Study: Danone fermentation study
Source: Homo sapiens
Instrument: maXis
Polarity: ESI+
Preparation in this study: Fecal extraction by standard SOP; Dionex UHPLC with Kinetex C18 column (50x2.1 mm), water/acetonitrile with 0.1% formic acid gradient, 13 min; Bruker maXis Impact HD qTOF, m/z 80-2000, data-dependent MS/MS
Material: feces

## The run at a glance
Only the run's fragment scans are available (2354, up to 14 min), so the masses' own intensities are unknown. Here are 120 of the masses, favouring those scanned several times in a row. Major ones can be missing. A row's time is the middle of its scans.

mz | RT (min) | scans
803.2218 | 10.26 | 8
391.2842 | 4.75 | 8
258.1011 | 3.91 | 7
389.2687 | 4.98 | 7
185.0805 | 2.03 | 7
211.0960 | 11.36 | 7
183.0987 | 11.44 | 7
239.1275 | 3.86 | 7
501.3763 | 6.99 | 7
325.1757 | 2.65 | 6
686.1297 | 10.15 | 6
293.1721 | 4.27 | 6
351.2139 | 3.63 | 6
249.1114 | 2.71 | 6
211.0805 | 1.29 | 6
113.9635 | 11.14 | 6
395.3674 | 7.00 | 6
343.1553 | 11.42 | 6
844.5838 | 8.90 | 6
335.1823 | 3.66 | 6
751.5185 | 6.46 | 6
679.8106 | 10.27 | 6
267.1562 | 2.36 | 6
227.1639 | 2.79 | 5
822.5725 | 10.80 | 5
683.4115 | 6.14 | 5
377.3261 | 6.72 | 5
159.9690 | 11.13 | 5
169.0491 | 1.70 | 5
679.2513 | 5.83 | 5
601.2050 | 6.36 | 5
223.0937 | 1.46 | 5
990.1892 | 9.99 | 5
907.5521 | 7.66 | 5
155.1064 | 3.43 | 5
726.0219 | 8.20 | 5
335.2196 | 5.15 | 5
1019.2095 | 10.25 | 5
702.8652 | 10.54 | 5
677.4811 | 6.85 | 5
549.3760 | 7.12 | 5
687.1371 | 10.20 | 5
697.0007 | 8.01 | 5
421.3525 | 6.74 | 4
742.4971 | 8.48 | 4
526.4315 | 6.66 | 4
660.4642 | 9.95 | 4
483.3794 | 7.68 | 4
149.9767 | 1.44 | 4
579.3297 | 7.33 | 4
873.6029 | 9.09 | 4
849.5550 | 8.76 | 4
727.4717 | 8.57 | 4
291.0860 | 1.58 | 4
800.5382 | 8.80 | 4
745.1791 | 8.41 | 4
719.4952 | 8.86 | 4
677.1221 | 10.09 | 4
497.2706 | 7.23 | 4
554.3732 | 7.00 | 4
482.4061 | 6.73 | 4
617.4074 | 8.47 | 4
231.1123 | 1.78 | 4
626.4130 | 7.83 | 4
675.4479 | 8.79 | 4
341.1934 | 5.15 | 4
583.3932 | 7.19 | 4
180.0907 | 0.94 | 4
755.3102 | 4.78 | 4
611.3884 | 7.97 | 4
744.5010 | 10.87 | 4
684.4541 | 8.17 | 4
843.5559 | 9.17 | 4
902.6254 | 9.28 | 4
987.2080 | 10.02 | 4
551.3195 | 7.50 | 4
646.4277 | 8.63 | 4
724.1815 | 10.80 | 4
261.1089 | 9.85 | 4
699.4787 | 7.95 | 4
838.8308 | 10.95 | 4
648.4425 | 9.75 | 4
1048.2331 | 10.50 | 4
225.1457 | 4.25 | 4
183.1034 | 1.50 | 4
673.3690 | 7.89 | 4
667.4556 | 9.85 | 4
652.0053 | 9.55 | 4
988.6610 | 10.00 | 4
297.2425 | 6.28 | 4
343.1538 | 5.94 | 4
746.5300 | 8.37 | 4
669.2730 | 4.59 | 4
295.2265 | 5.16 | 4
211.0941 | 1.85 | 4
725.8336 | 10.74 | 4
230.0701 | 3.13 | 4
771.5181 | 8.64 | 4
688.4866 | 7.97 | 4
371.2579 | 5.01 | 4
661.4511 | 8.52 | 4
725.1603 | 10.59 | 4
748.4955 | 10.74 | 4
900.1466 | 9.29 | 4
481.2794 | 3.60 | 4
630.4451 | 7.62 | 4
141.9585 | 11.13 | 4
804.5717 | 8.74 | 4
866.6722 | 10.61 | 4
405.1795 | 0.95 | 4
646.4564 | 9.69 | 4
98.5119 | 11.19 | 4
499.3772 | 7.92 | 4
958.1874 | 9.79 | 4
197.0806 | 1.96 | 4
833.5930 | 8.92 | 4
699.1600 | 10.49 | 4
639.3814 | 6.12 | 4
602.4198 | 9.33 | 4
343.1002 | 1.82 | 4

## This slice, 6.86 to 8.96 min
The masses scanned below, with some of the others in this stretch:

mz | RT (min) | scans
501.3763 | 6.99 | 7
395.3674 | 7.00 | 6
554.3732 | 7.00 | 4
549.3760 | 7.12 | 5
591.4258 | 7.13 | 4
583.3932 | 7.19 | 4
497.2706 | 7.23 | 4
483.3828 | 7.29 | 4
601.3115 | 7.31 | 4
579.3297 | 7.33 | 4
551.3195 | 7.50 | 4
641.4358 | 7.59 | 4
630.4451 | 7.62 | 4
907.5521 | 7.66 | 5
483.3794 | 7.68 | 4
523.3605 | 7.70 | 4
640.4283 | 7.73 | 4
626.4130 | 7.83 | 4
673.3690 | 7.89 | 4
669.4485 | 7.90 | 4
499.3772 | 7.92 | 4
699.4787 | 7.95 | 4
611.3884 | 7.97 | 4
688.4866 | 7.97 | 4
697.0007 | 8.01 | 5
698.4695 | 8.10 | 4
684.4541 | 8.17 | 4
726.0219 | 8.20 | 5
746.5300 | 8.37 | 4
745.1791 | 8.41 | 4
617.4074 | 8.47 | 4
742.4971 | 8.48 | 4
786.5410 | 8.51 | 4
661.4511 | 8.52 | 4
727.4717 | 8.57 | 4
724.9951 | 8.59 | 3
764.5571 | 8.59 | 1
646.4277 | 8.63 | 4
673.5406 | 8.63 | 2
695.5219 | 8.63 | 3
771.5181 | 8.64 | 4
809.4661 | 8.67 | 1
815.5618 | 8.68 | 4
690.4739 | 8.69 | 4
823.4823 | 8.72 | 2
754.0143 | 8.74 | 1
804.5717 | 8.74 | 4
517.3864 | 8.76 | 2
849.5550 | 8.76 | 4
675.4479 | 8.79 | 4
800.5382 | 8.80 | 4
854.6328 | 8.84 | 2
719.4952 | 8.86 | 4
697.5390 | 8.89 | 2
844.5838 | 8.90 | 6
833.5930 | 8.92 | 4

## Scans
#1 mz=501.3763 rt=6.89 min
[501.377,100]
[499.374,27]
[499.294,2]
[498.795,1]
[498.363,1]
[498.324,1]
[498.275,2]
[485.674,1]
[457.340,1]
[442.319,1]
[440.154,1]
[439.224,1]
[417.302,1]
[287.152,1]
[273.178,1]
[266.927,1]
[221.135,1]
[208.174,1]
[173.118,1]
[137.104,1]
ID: Best ion formula, uncertain: C26H54NaO7+. Another ion of the same compound would help confirm this.

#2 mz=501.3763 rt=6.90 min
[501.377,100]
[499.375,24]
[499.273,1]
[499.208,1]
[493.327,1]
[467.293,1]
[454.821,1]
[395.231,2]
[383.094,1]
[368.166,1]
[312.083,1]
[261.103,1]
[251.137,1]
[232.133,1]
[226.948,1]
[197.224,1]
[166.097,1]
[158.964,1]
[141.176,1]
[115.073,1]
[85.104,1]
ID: Best ion formula, uncertain: C26H54NaO7+. Another ion of the same compound would help confirm this.

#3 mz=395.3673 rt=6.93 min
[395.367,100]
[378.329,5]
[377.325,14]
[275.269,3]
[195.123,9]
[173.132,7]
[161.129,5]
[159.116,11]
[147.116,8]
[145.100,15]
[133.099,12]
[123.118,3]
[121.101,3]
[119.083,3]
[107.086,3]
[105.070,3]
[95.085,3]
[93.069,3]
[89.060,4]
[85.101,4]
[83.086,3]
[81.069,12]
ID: Best ion formula, uncertain: C29H47+. A better scan would help confirm this. Confidence 0.81.
Candidates, with the chance of each:
- Ikshusterol, CCC(CCC(C)C1CCC2C3C(O)C=C4CC(O)CCC4(C)C3CCC12C)C(C)C as [M+H-2H2O]+ (0.11)
- CCC(CCC(C)C1CCC2C3C=CC4=CC=CCC4(C)C3CCC12C)C(C)C as [M+H]+ (0.08)
- CC=C(CCC(C)C1CCC2C3CC=C4C=CCCC4(C)C3CCC12C)C(C)C as [M+H]+ (0.05)
- something else (0.76)
Peaks:
- 81.069 C6H9+
- 83.086 C6H11+
- 85.101 C6H13+
- 93.069 C7H9+
- 95.085 C7H11+
- 105.070 C8H9+
- 107.086 C8H11+
- 121.101 C9H13+
- 145.100 C11H13+
- 147.116 C11H15+
- 159.116 C12H15+
- 173.132 C13H17+
- 395.367 C29H47+ (precursor)

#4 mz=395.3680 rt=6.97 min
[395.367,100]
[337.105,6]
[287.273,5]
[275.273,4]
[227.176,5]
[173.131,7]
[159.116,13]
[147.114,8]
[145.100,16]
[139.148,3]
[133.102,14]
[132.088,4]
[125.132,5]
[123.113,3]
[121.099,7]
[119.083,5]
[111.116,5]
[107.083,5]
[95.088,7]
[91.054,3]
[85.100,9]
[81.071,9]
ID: Ion formula C29H47+; adduct and structure open. A better scan would help confirm this.

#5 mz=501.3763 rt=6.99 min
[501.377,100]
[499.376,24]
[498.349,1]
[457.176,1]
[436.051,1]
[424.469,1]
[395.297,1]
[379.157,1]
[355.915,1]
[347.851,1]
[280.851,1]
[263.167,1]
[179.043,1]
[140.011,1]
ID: Best ion formula, uncertain: C26H54NaO7+. Another ion of the same compound would help confirm this.

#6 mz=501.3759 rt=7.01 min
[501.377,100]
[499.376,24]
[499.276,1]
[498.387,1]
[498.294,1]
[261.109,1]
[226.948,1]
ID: Best ion formula, uncertain: C26H54NaO7+. Another ion of the same compound would help confirm this.

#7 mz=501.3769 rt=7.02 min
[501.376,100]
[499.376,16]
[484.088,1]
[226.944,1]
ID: Best ion formula, uncertain: C26H54NaO7+. Another ion of the same compound would help confirm this.

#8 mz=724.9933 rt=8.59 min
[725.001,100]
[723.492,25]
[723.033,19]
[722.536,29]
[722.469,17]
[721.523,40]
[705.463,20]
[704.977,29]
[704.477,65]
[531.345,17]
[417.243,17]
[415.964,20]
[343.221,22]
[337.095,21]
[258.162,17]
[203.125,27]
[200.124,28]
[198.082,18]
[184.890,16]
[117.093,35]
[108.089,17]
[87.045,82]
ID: Low-mass fragments fit 87.045 C4H7O2+.

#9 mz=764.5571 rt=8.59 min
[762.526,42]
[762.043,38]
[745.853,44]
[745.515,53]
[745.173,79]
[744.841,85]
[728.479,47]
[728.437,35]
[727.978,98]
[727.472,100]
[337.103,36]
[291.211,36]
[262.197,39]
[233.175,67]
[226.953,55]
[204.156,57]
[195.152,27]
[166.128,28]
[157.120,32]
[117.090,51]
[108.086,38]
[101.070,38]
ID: Best ion formula, uncertain: C44H79NO7P+. A better scan would help confirm this. Some main peaks are unassigned, so the spectrum may be mixed.

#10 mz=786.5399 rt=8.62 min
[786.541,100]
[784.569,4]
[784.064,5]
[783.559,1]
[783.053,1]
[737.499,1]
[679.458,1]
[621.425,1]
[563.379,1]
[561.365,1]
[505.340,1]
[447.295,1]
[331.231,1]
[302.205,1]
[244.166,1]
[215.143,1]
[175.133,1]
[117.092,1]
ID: Best ion formula, uncertain: C46H77NO7P+. A better scan would help confirm this.

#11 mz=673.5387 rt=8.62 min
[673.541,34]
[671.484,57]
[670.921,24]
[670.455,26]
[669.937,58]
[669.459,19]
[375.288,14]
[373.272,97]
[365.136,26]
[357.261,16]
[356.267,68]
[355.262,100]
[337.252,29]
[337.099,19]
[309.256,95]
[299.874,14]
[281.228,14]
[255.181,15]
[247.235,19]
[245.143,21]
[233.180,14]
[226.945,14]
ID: Ion formula C42H73O6+; adduct and structure open.

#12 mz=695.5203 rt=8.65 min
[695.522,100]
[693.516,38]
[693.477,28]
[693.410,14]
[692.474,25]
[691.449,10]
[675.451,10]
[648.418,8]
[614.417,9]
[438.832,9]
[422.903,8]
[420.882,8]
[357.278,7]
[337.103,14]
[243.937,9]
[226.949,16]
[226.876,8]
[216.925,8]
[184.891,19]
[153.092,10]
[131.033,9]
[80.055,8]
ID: Best ion formula, uncertain: C42H72NaO6+. Another ion of the same compound would help confirm this. Some main peaks are unassigned, so the spectrum may be mixed.

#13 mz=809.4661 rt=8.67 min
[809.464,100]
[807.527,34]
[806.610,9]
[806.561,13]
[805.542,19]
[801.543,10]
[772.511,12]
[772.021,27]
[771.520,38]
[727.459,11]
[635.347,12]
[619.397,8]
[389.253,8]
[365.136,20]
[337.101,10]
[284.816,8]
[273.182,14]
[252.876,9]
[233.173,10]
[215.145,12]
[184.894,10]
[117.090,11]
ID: Best ion formula, uncertain: C43H69O14+. A better scan would help confirm this.

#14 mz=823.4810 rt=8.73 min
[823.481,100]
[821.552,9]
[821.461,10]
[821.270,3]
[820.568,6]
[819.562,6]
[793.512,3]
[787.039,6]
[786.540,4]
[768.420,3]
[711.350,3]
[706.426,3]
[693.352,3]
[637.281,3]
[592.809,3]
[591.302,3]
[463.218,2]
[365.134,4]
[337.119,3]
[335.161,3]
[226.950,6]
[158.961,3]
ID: Best ion formula, uncertain: C42H72NaO14+.

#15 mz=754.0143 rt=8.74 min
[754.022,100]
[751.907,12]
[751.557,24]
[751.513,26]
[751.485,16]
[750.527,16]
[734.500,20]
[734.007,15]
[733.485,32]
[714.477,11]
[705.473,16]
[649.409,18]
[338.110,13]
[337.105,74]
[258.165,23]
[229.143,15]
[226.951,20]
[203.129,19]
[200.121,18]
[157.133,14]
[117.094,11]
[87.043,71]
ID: Losses from the precursor: HF to 734.007. Low-mass fragments fit 87.043 C4H7O2+.

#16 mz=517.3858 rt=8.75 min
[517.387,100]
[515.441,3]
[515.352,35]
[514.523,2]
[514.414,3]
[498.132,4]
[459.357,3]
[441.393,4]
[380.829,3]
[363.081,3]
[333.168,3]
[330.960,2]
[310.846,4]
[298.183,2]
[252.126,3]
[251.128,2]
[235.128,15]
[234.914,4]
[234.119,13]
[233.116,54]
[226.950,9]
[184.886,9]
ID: Ion formula C30H54NaO5+; adduct and structure open. A better scan would help confirm this.

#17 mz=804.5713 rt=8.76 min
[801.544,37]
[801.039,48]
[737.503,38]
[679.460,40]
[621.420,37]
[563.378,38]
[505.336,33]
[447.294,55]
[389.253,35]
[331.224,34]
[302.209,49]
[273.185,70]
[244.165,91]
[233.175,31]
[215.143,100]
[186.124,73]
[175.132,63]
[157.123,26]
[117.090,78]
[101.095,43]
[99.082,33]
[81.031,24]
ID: Low-mass fragments fit 157.123 C9H17O2+.

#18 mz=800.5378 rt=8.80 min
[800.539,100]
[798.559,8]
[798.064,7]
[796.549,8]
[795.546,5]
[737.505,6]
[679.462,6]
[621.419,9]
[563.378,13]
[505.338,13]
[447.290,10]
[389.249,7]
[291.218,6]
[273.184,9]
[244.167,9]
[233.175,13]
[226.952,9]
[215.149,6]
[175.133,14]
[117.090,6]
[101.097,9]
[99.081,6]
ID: Best ion formula, uncertain: C43H79NO10P+. A better scan would help confirm this.

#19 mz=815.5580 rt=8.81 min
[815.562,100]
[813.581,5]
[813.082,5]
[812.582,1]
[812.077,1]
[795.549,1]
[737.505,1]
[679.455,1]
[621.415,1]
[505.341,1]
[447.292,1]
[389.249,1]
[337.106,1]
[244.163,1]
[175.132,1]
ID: Best ion formula, uncertain: C42H82NNaO10P+. What was isolated is the M+1 isotope of that ion.

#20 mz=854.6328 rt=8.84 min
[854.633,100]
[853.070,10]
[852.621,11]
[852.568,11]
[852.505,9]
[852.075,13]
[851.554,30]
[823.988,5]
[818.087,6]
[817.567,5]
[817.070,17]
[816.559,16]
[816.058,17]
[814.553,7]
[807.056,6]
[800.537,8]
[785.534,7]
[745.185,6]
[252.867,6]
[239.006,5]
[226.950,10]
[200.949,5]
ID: Best ion formula, uncertain: C46H89NNaO11+. Another ion of the same compound would help confirm this.

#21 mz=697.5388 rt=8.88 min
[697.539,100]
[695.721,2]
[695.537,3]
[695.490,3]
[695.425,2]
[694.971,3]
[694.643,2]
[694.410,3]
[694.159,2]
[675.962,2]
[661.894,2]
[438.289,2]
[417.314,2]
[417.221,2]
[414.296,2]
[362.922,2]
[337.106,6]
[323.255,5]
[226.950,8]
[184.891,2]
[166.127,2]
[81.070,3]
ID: Best ion formula, uncertain: C42H74NaO6+. Another ion of the same compound would help confirm this.

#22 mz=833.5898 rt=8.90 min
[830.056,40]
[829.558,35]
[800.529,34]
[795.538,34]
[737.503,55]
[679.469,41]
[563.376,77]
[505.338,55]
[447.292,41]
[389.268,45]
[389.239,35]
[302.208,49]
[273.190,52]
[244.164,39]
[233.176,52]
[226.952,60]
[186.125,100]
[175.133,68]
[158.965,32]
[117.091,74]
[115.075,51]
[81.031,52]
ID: Not annotated.

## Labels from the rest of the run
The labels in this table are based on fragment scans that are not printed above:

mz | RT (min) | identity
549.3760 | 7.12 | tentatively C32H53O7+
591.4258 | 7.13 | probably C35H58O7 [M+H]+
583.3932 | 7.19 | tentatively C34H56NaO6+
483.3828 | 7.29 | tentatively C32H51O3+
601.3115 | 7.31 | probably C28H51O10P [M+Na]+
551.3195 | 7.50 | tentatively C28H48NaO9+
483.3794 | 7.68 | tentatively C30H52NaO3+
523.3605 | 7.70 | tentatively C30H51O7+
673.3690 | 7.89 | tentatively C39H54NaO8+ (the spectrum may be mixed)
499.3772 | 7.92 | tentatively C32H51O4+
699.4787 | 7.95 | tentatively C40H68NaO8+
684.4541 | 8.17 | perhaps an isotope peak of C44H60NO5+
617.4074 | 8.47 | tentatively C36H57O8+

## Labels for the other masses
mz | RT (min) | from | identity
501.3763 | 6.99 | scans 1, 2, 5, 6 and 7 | tentatively C26H54NaO7+
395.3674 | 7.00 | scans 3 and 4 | tentatively C29H47+
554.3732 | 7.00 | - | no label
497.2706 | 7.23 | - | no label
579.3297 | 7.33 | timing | probably [M+H]+ of the molecule that gives 601.3115 (C28H51O10P)
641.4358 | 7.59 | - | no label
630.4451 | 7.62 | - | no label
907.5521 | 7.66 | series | likely an ethoxylated polymer, in a series with steps of C2H4O
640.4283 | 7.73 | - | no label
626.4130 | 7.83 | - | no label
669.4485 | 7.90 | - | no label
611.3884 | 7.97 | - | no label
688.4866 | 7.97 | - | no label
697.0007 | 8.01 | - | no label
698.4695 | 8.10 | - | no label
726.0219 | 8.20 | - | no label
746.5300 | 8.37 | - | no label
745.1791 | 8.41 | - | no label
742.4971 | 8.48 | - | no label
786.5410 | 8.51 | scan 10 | tentatively C46H77NO7P+
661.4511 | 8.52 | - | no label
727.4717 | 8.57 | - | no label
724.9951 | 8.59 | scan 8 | no label
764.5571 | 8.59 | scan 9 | tentatively C44H79NO7P+ (the spectrum may be mixed)
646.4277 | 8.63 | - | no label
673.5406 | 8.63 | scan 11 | probably C42H73O6+
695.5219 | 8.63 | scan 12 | tentatively C42H72NaO6+ (the spectrum may be mixed)
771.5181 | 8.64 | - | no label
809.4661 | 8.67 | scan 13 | tentatively C43H69O14+
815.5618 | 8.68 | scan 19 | perhaps an isotope peak of C42H82NNaO10P+
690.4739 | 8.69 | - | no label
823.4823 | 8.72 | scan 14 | tentatively C42H72NaO14+
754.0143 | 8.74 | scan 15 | no label
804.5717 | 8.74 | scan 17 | no label
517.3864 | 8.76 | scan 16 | probably C30H54NaO5+
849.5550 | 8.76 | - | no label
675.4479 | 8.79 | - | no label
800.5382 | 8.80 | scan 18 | tentatively C43H79NO10P+
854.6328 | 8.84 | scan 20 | tentatively C46H89NNaO11+
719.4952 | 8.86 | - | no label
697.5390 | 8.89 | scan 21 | tentatively C42H74NaO6+
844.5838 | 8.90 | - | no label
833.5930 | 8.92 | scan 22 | no label

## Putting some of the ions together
- At 7.31 min, 2 masses probably come from one molecule, C28H51O10P: 601.3115 [M+Na]+ and 579.3297 [M+H]+.